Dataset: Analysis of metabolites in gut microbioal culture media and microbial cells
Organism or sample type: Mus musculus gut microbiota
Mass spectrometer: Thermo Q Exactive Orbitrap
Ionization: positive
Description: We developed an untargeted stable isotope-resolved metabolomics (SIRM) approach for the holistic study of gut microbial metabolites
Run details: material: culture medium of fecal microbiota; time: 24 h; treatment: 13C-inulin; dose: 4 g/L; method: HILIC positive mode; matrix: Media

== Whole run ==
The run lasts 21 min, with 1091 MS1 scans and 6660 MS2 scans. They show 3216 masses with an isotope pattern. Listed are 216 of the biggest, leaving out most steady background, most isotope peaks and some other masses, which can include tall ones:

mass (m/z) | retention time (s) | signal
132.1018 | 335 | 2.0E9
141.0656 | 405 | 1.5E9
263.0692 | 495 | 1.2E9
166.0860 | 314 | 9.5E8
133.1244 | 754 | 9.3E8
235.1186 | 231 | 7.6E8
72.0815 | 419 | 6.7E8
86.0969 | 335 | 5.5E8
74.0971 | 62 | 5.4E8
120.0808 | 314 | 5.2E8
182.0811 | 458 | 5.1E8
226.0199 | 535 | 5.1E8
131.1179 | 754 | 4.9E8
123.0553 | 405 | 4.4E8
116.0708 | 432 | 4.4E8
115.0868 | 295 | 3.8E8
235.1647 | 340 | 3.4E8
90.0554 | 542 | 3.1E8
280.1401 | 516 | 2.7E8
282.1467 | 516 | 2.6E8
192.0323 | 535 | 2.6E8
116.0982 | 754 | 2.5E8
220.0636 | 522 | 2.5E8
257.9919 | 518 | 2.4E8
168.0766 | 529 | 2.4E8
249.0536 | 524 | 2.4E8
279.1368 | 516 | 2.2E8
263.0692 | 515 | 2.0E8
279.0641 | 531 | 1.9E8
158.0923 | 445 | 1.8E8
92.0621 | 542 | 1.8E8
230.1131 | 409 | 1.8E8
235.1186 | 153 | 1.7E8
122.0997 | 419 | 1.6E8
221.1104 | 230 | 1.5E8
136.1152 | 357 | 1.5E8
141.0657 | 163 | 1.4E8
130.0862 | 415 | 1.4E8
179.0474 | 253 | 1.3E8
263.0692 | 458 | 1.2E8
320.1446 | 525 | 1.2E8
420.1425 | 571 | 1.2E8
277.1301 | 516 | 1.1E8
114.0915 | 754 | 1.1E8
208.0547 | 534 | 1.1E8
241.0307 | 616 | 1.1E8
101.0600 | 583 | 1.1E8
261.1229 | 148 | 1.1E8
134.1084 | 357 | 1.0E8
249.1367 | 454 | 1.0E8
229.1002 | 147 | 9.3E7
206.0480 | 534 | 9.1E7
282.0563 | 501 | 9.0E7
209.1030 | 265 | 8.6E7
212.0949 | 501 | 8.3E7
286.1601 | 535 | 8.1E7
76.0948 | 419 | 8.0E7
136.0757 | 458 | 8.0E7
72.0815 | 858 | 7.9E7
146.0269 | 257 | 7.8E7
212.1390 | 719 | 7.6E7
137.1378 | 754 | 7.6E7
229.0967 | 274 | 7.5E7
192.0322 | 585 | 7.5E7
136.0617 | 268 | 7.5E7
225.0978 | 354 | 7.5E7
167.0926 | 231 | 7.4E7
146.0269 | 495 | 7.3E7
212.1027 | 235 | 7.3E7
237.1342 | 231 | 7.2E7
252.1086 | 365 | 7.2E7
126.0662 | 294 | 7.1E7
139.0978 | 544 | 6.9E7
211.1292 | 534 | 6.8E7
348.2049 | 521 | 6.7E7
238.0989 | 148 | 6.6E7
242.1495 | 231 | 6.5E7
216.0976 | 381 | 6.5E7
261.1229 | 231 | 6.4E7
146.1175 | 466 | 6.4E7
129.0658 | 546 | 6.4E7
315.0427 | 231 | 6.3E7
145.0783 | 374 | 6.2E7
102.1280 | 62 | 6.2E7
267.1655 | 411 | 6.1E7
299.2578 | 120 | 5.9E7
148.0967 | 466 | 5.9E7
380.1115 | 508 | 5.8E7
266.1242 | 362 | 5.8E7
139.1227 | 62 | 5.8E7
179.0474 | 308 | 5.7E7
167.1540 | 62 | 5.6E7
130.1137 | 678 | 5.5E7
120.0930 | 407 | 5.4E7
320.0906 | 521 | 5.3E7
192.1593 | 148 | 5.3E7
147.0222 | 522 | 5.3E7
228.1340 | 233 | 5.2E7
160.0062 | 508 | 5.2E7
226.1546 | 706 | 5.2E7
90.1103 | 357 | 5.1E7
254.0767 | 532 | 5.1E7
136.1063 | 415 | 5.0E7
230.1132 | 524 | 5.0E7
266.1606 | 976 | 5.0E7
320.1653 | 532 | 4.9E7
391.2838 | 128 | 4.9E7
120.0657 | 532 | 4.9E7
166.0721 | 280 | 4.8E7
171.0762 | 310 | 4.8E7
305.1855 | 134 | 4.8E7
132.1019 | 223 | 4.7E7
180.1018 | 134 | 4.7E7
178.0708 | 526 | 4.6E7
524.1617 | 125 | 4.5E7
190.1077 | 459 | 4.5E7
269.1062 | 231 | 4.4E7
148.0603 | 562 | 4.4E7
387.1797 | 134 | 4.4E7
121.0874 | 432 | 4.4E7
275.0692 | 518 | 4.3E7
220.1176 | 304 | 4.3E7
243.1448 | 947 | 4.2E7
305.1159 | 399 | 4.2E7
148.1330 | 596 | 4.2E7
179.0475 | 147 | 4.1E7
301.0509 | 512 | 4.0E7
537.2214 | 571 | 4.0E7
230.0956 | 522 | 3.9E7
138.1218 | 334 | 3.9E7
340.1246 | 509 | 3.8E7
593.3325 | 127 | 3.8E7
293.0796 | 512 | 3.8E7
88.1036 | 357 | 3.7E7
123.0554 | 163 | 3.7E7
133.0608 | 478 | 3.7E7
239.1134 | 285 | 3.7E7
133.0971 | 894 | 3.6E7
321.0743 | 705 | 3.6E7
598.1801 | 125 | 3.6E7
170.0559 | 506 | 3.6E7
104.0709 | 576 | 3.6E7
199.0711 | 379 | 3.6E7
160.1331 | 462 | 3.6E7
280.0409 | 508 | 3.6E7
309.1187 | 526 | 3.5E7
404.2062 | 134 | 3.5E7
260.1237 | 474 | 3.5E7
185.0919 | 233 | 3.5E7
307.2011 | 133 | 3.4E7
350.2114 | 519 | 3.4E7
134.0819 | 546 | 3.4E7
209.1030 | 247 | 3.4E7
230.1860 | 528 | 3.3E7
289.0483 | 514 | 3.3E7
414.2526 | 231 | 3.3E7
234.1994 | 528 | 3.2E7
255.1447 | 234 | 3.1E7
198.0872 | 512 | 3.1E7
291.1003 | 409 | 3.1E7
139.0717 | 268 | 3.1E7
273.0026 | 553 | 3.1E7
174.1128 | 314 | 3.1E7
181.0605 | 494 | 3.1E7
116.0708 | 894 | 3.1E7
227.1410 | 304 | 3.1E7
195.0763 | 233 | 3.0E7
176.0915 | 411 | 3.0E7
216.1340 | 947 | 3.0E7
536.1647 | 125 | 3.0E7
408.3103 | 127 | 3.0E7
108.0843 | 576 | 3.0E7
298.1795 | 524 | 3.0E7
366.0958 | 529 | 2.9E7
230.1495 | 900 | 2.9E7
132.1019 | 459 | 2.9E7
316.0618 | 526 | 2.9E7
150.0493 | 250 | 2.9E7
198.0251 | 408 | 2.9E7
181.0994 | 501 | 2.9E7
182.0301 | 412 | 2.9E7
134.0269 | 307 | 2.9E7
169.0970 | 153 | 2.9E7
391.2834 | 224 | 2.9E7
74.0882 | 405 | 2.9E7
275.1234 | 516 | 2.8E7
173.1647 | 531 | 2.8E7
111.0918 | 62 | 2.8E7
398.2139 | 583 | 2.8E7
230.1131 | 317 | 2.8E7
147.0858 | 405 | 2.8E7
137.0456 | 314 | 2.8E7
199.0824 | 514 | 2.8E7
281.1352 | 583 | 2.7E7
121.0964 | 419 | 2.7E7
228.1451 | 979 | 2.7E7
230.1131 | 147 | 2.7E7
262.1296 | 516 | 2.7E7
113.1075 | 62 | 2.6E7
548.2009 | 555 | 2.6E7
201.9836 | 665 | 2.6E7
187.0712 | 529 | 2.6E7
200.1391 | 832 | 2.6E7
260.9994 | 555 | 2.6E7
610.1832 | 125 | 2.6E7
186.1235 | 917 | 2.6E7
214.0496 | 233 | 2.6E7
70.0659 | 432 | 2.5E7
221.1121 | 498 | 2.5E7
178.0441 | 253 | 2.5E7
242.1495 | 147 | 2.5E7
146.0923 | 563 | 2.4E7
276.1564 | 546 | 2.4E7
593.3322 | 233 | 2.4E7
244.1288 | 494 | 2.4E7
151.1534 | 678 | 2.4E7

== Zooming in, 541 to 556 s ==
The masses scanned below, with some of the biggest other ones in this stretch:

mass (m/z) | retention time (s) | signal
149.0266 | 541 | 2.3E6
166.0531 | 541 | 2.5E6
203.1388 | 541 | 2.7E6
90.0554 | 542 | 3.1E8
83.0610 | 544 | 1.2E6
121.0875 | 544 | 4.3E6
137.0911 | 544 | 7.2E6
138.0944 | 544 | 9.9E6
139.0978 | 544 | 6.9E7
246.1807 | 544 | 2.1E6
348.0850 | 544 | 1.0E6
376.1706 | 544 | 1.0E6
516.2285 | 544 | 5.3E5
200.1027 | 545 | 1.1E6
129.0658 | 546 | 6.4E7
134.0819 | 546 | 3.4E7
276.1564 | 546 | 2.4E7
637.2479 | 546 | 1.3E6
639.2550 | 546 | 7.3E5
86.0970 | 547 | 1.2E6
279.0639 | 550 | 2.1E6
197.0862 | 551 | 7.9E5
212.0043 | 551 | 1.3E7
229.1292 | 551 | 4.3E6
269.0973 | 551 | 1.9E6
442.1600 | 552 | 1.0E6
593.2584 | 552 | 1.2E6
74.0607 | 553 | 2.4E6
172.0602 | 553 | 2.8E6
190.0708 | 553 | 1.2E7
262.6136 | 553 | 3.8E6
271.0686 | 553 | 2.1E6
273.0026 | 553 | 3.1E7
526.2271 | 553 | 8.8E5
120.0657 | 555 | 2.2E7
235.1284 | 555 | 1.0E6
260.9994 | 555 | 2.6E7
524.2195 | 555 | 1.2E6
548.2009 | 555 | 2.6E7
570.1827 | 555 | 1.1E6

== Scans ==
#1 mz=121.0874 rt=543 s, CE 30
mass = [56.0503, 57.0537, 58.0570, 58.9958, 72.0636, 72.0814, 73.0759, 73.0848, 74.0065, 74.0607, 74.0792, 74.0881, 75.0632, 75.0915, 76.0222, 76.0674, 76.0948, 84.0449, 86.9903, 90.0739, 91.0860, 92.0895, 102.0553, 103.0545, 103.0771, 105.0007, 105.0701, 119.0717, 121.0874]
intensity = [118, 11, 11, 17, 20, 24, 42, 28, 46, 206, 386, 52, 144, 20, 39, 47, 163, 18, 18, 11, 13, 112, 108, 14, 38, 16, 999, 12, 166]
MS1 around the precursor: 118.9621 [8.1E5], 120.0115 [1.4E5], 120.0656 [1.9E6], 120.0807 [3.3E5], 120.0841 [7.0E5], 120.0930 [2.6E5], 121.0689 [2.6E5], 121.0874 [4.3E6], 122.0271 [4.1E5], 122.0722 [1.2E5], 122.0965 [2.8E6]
Fragments with one fitting formula: 105.0701 C8H9+. No confident formula. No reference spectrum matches.

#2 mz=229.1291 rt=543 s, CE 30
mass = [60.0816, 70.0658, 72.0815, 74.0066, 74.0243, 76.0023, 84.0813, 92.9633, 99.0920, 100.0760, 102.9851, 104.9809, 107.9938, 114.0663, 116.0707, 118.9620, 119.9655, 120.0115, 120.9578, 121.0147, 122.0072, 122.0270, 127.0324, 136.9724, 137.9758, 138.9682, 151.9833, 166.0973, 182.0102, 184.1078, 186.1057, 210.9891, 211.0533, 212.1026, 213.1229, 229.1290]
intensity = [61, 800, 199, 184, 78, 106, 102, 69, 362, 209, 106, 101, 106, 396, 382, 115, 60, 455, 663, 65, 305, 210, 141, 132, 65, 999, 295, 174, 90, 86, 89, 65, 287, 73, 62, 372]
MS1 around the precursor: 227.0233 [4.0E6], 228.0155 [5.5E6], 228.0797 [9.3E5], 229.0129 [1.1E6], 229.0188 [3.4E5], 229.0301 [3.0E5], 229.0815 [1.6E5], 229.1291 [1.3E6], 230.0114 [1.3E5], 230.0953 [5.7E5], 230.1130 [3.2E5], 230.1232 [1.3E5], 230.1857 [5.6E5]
Ion C9H17N4O3+, likely [M+H]+ of C9H16N4O3; structure open. Some main peaks are unassigned, so the spectrum may be mixed. The spectrum may be mixed.

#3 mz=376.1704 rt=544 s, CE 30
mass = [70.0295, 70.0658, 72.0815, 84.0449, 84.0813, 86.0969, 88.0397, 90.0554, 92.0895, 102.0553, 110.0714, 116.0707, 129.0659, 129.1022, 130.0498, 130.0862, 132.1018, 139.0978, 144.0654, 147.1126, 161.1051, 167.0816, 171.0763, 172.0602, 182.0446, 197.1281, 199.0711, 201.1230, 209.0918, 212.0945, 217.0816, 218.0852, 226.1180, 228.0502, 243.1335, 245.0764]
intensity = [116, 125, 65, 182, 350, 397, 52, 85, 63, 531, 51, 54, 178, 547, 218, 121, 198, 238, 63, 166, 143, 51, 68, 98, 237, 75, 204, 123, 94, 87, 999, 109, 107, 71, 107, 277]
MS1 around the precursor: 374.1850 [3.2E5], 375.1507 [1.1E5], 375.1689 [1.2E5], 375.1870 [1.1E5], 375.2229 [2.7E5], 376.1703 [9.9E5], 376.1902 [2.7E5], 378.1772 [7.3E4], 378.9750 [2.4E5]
Ion C15H26N3O8+, likely [M+H]+ of C15H25N3O8; structure open. Estimated probability 0.96.
Ranked candidates for C15H25N3O8 [M+H]+:
0.09 Asp-Glu-Ile, CCC(C)C(NC(=O)C(CCC(=O)O)NC(=O)C(N)CC(=O)O)C(=O)O
0.08 Asp-Glu-Leu, CC(C)CC(NC(=O)C(CCC(=O)O)NC(=O)C(N)CC(=O)O)C(=O)O
0.83 something else
Fragment ions:
70.0295 C3H4NO+
70.0658 C4H8N+
72.0815 C4H10N+
84.0449 C4H6NO+
84.0813 C5H10N+
86.0969 C5H12N+
88.0397 C3H6NO2+
90.0554 C3H8NO2+
102.0553 C4H8NO2+
110.0714 C5H8N3+
116.0707 C5H10NO2+
129.0659 C5H9N2O2+
129.1022 C6H13N2O+
130.0498 C5H8NO3+
130.0862 C6H12NO2+
132.1018 C6H14NO2+
144.0654 C6H10NO3+
147.1126 C6H15N2O2+
167.0816 C8H11N2O2+
171.0763 C7H11N2O3+
172.0602 C7H10NO4+
182.0446 C8H8NO4+
197.1281 C10H17N2O2+
199.0711 C8H11N2O4+
201.1230 C9H17N2O3+
209.0918 C10H13N2O3+
217.0816 C8H13N2O5+
226.1180 C10H16N3O3+
228.0502 C9H10NO6+
243.1335 C11H19N2O4+
245.0764 C9H13N2O6+

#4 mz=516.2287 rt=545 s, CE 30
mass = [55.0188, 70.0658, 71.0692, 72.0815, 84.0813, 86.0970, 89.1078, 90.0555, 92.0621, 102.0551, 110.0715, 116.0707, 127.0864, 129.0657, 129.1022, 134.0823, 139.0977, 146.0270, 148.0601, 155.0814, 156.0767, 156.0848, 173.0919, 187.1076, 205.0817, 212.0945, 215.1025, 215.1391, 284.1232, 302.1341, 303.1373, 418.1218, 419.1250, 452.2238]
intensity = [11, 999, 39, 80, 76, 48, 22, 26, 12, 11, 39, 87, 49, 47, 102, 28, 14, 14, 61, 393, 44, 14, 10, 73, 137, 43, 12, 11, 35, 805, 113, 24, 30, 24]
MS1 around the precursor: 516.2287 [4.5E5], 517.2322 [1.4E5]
Fragments with one fitting formula: 155.0814 C7H11N2O2+, 129.1022 C6H13N2O+, 116.0707 C5H10NO2+, 84.0813 C5H10N+, 72.0815 C4H10N+, 70.0658 C4H8N+. No confident formula. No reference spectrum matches.

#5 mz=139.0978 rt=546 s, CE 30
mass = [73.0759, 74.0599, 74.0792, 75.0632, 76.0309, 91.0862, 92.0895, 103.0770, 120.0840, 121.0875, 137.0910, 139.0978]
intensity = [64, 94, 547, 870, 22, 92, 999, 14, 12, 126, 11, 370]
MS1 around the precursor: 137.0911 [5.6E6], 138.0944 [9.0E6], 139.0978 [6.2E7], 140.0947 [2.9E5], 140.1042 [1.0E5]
Mass differences fit H2O to 121.0875. Fragments with one fitting formula: 74.0599 C3H8NO+. No confident formula. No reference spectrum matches.

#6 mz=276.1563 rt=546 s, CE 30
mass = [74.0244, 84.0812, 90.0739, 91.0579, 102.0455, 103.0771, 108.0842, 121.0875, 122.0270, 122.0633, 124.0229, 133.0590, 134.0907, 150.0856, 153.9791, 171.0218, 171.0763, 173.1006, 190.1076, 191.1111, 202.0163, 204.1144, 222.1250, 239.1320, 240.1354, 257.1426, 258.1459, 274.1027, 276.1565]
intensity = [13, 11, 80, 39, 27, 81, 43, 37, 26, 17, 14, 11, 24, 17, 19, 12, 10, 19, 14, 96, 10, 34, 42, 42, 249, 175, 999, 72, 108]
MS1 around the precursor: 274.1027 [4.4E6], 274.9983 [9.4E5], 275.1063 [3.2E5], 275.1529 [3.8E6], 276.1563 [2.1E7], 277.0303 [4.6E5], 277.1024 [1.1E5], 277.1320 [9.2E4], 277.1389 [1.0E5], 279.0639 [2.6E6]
Mass differences fit H2O to 258.1459, 2 H2O to 240.1354. Formula candidates: C14H23NNaO3+, score 0.16. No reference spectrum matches.

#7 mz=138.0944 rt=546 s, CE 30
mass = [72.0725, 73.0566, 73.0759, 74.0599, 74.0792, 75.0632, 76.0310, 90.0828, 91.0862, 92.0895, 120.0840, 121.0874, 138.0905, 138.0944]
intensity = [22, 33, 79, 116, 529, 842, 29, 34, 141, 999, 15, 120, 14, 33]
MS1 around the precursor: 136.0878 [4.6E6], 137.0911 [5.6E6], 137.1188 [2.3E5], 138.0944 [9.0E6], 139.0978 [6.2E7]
Mass differences fit CH2O2 to 92.0895, CH2O2 + H2O to 74.0792. No confident formula. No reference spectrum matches.

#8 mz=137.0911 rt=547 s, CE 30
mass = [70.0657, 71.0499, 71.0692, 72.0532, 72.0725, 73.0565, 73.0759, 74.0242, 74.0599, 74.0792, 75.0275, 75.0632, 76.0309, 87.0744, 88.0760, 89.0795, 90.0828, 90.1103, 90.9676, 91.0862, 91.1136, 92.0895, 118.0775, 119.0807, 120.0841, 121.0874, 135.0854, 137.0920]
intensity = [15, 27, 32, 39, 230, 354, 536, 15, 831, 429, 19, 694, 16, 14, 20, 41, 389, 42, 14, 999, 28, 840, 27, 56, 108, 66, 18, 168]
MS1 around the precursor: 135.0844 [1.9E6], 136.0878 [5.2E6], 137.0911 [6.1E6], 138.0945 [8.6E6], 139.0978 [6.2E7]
Mass differences fit CH2O2 to 91.0862, CH2O2 + H2O to 73.0759. Fragments with one fitting formula: 91.0862 C3H11N2O+, 74.0599 C3H8NO+, 73.0759 C3H9N2+. No confident formula. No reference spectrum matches.

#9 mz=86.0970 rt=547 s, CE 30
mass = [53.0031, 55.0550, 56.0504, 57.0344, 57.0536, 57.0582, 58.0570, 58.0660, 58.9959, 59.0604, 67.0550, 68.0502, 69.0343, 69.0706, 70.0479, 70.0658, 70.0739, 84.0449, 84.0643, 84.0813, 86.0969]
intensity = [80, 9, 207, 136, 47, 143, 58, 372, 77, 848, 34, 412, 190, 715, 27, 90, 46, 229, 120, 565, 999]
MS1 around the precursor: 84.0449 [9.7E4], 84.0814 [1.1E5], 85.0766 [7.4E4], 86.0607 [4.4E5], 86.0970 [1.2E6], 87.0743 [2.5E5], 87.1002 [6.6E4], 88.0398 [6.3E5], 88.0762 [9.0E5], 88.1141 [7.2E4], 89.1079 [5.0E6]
Ion C5H12N+, likely [M+H]+ of C5H11N; structure open.

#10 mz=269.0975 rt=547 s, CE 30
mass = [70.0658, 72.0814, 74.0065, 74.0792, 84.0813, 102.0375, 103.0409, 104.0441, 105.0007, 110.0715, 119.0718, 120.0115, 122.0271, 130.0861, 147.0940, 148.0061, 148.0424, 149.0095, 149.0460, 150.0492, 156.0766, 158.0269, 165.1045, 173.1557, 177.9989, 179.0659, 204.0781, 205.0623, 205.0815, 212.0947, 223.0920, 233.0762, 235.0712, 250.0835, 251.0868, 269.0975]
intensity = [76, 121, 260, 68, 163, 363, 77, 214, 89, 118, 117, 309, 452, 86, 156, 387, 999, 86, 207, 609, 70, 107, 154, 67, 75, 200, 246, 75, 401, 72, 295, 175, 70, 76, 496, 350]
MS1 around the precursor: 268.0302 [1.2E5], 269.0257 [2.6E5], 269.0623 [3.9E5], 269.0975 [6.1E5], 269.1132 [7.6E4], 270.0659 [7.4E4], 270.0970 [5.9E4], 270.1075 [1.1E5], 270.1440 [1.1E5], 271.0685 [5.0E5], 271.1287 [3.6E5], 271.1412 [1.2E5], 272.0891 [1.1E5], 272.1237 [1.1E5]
Mass differences fit H2O to 251.0868, CH2O2 + H2O to 205.0815. Fragments with one fitting formula: 156.0766 C6H10N3O2+, 110.0715 C5H8N3+, 84.0813 C5H10N+, 72.0814 C4H10N+, 70.0658 C4H8N+. No confident formula. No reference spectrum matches. The spectrum may be mixed.

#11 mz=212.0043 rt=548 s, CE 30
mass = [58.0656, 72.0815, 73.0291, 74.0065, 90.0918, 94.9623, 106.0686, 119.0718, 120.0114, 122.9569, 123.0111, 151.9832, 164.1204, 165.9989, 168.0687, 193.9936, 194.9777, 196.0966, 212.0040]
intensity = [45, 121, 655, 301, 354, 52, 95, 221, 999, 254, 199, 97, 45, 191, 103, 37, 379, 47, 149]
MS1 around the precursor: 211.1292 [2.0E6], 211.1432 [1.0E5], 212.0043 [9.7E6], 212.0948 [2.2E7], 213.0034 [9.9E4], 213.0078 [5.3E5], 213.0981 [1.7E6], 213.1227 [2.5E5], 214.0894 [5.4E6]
Tentative composition C5H10NO4S2+. Estimated probability 0.65. The spectrum may be mixed.
Ranked candidates for C5H9NO4S2 [M+H]+:
0.51 2-amino-3-(carboxymethyldisulfanyl)propanoic acid, NC(CSSCC(=O)O)C(=O)O
0.49 something else
Fragment ions:
58.0656 C3H8N+
72.0815 C4H10N+
73.0291 C3H5O2+
74.0065 C2H4NS+
94.9623 CH3OS2+
120.0114 C3H6NO2S+ (C2H4O2S lost)
122.9569 C2H3O2S2+ (C3H7NO2 lost)
123.0111 C3H7O3S+ (C2H3NOS lost)
151.9832 C3H6NO2S2+ (C2H4O2 lost)
165.9989 C4H8NO2S2+ (CH2O2 lost)
194.9777 C5H7O4S2+ (NH3 lost)
212.0040 precursor

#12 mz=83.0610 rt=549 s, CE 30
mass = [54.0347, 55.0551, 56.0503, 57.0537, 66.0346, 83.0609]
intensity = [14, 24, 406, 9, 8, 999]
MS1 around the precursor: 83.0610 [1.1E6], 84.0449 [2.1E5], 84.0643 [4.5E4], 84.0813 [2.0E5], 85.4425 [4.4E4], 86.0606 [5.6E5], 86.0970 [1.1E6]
Ion C4H7N2+, likely [M+H]+ of C4H6N2; structure open. Estimated probability 0.83.
Ranked candidates for C4H6N2 [M+H]+:
0.29 Fomepizole, Cc1cn[nH]c1
0.08 4-methylimidazole, Cc1cnc[nH]1
0.08 1-Methylimidazole, Cn1ccnc1
0.04 2-Methylimidazole, Cc1ncc[nH]1
0.51 something else
Fragment ions:
56.0503 C3H6N+ (HCN lost)
83.0609 precursor

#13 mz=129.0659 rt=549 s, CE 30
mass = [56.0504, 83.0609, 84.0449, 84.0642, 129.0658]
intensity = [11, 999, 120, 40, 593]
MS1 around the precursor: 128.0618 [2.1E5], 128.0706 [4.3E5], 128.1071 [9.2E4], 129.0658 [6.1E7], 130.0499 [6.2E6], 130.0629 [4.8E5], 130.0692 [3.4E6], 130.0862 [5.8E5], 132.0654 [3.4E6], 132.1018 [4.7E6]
The ion is C5H9N2O2+. Estimated probability 1.00. Class: Carboxylic acids and derivatives.
Fragment ions:
83.0609 C4H7N2+ (CH2O2 lost)
84.0449 C4H6NO+ (CH3NO lost)
129.0658 precursor

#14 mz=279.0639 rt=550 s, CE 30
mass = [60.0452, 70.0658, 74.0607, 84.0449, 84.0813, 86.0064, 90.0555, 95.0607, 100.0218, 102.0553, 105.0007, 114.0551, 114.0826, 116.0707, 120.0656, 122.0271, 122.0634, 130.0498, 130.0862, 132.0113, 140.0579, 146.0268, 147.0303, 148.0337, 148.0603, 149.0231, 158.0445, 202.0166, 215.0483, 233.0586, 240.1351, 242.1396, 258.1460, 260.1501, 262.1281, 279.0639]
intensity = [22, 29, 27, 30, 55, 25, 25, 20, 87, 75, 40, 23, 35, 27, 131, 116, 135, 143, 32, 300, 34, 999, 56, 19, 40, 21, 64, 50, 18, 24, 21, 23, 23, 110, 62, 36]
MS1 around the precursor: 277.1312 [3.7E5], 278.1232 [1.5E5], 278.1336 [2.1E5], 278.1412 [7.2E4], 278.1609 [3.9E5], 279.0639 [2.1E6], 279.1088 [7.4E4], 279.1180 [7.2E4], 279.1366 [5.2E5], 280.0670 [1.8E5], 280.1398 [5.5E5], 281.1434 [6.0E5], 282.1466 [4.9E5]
Ion C9H15N2O6S+, likely [M+H]+ of C9H14N2O6S; structure open. Estimated probability 0.96. Class: Carboxylic acids and derivatives.
Ranked candidates for C9H14N2O6S [M+H]+:
0.10 O=C(O)C(CO)NC(=O)C1CSCC(C(=O)O)N1 (in silico)
0.90 something else
Fragment ions:
84.0813 C5H10N+
100.0218 C4H6NS+
102.0553 C4H8NO2+
120.0656 C4H10NO3+
122.0271 C3H8NO2S+
122.0634 C4H12NOS+
130.0498 C5H8NO3+
132.0113 C4H6NO2S+
146.0268 C5H8NO2S+
158.0445 C6H8NO4+
202.0166 C7H8NO4S+ (C2H7NO2 lost)
279.0639 precursor

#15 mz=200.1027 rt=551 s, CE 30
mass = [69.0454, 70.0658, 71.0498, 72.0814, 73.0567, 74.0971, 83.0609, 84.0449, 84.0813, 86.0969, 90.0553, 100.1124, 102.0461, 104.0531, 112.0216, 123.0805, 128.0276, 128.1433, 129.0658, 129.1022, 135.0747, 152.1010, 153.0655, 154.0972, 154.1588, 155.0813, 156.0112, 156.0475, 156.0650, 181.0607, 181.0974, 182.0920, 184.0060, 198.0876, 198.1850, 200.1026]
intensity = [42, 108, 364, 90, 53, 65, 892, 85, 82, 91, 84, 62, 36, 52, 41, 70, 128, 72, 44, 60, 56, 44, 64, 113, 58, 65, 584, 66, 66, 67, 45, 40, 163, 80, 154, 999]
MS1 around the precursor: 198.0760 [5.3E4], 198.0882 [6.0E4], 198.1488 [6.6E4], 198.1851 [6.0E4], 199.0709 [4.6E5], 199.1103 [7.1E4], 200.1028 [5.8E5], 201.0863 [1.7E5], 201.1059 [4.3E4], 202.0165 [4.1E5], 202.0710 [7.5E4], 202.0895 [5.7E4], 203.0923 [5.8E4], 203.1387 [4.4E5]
Ion C8H14N3O3+, likely [M+H]+ of C8H13N3O3; structure open. Estimated probability 0.86. Class: Carboxylic acids and derivatives.
Fragment ions:
69.0454 C3H5N2+
70.0658 C4H8N+
71.0498 C4H7O+
72.0814 C4H10N+
74.0971 C4H12N+
83.0609 C4H7N2+
84.0449 C4H6NO+
84.0813 C5H10N+
86.0969 C5H12N+
90.0553 C3H8NO2+
100.1124 C6H14N+ (C2N2O3 lost)
129.0658 C5H9N2O2+ (C3H5NO lost)
129.1022 C6H13N2O+ (C2HNO2 lost)
153.0655 C7H9N2O2+ (CH5NO lost)
154.0972 C7H12N3O+ (CH2O2 lost)
155.0813 C7H11N2O2+ (CH3NO lost)
156.0650 C7H10NO3+ (CH4N2 lost)
182.0920 C8H12N3O2+ (H2O lost)
200.1026 precursor

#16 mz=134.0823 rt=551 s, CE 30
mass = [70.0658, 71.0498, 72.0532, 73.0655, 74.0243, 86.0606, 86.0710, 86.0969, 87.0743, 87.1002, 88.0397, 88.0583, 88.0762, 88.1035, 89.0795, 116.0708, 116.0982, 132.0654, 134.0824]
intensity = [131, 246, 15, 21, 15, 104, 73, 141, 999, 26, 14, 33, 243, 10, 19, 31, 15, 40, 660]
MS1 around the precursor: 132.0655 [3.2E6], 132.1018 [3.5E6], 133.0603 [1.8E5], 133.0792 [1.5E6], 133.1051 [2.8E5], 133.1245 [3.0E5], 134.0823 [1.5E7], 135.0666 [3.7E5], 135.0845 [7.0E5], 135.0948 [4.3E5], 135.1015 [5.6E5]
Mass differences fit CH2O2 + H2O to 70.0658. Fragments with one fitting formula: 86.0969 C5H12N+, 86.0606 C4H8NO+, 71.0498 C4H7O+, 70.0658 C4H8N+. No confident formula. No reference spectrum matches.

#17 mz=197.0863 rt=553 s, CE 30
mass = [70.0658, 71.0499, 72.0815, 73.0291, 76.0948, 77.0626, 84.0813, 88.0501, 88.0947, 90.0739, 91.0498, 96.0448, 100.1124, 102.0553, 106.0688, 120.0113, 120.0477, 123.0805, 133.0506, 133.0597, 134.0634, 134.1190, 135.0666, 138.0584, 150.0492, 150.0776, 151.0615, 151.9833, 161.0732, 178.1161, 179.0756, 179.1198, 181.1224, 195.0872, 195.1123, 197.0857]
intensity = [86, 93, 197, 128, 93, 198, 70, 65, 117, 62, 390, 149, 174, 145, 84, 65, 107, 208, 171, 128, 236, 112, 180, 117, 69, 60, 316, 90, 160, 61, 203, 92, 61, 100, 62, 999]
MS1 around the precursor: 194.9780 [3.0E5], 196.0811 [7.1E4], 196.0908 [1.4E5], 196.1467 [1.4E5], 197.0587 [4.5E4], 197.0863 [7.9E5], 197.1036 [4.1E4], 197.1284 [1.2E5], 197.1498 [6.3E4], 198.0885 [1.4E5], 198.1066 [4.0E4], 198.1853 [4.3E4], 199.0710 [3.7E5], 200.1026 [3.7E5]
Mass differences fit H2O to 179.0756. Fragments with one fitting formula: 135.0666 C6H7N4+, 123.0805 C8H11O+, 84.0813 C5H10N+, 70.0658 C4H8N+. No confident formula. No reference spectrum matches.

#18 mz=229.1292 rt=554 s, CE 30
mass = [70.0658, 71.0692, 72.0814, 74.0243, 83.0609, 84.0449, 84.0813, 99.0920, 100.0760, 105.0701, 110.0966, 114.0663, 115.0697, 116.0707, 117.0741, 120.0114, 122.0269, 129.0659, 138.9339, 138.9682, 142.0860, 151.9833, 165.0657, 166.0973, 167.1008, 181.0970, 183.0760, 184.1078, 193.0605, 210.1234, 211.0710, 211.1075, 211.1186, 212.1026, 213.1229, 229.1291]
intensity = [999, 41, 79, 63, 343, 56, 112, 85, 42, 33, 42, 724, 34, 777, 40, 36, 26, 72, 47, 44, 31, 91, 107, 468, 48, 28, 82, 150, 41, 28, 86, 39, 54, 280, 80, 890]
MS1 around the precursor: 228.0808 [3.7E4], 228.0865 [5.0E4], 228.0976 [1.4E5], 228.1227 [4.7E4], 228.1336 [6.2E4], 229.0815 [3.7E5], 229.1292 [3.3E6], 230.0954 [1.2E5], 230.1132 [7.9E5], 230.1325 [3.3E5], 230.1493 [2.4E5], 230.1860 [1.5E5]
Ion C9H17N4O3+, likely [M+H]+ of C9H16N4O3; structure open. Estimated probability 0.98. Class: Carboxylic acids and derivatives.
Ranked candidates for C9H16N4O3 [M+H]+:
0.14 CC1NC(=NCCCC(N)C(=O)O)N=C1O
0.86 something else
Fragment ions:
70.0658 C4H8N+
72.0814 C4H10N+
74.0243 C2H4NO2+
83.0609 C4H7N2+
84.0449 C4H6NO+
84.0813 C5H10N+
99.0920 C5H11N2+
100.0760 C5H10NO+
110.0966 C7H12N+
114.0663 C4H8N3O+
116.0707 C5H10NO2+
129.0659 C5H9N2O2+
165.0657 C8H9N2O2+
166.0973 C8H12N3O+ (CH5NO2 lost)
183.0760 C8H11N2O3+ (CH6N2 lost)
184.1078 C8H14N3O2+ (CH3NO lost)
211.1186 C9H15N4O2+ (H2O lost)
212.1026 C9H14N3O3+ (NH3 lost)
229.1291 precursor

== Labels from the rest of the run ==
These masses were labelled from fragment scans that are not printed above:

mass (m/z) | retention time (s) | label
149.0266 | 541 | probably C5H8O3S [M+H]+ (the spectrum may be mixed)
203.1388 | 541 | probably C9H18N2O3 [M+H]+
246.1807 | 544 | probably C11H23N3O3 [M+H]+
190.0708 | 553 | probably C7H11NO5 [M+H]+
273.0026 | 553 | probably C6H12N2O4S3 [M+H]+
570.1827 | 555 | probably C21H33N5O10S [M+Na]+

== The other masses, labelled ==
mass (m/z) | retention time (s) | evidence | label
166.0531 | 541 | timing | probably [M+NH4]+ of the molecule that gives 149.0266 (C5H8O3S)
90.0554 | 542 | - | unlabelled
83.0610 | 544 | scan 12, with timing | C4H7N2+, probably an in-source fragment of the molecule that gives 129.0658 (C5H9N2O2+)
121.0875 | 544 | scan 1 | unlabelled
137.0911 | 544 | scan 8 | unlabelled
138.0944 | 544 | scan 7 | unlabelled
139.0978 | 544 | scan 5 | unlabelled
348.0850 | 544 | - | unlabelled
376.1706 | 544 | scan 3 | probably C15H25N3O8 [M+H]+
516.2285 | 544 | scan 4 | unlabelled
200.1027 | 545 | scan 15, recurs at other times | probably C8H13N3O3 [M+H]+ (perhaps background, or a peak's tail)
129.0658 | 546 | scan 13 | C5H9N2O2+
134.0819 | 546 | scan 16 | unlabelled
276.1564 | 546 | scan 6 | unlabelled
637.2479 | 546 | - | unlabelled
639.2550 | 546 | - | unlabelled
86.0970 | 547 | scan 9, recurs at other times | probably C5H11N [M+H]+ (perhaps background, or a peak's tail)
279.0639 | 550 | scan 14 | probably C9H14N2O6S [M+H]+
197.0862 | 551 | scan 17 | unlabelled
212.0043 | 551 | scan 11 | tentatively C5H10NO4S2+ (the spectrum may be mixed)
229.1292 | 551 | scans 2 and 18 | probably C9H16N4O3 [M+H]+ (the spectrum may be mixed)
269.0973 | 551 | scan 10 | unlabelled
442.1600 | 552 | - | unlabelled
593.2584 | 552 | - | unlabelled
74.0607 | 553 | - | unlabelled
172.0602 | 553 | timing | probably [M+H-H2O]+ of the molecule that gives 190.0708 (C7H11NO5)
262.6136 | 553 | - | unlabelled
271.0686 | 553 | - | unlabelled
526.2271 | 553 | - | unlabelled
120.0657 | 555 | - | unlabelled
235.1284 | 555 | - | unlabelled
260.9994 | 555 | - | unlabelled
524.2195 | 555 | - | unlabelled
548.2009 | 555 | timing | probably [M+H]+ of the molecule that gives 570.1827 (C21H33N5O10S)

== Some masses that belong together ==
- At 541 s, 2 masses probably come from one molecule, C5H8O3S: 149.0266 [M+H]+ and 166.0531 [M+NH4]+.
- At 553 s, 2 masses probably come from one molecule, C7H11NO5: 190.0708 [M+H]+ and 172.0602 [M+H-H2O]+.
- At 555 s, 2 masses probably come from one molecule, C21H33N5O10S: 570.1827 [M+Na]+ and 548.2009 [M+H]+.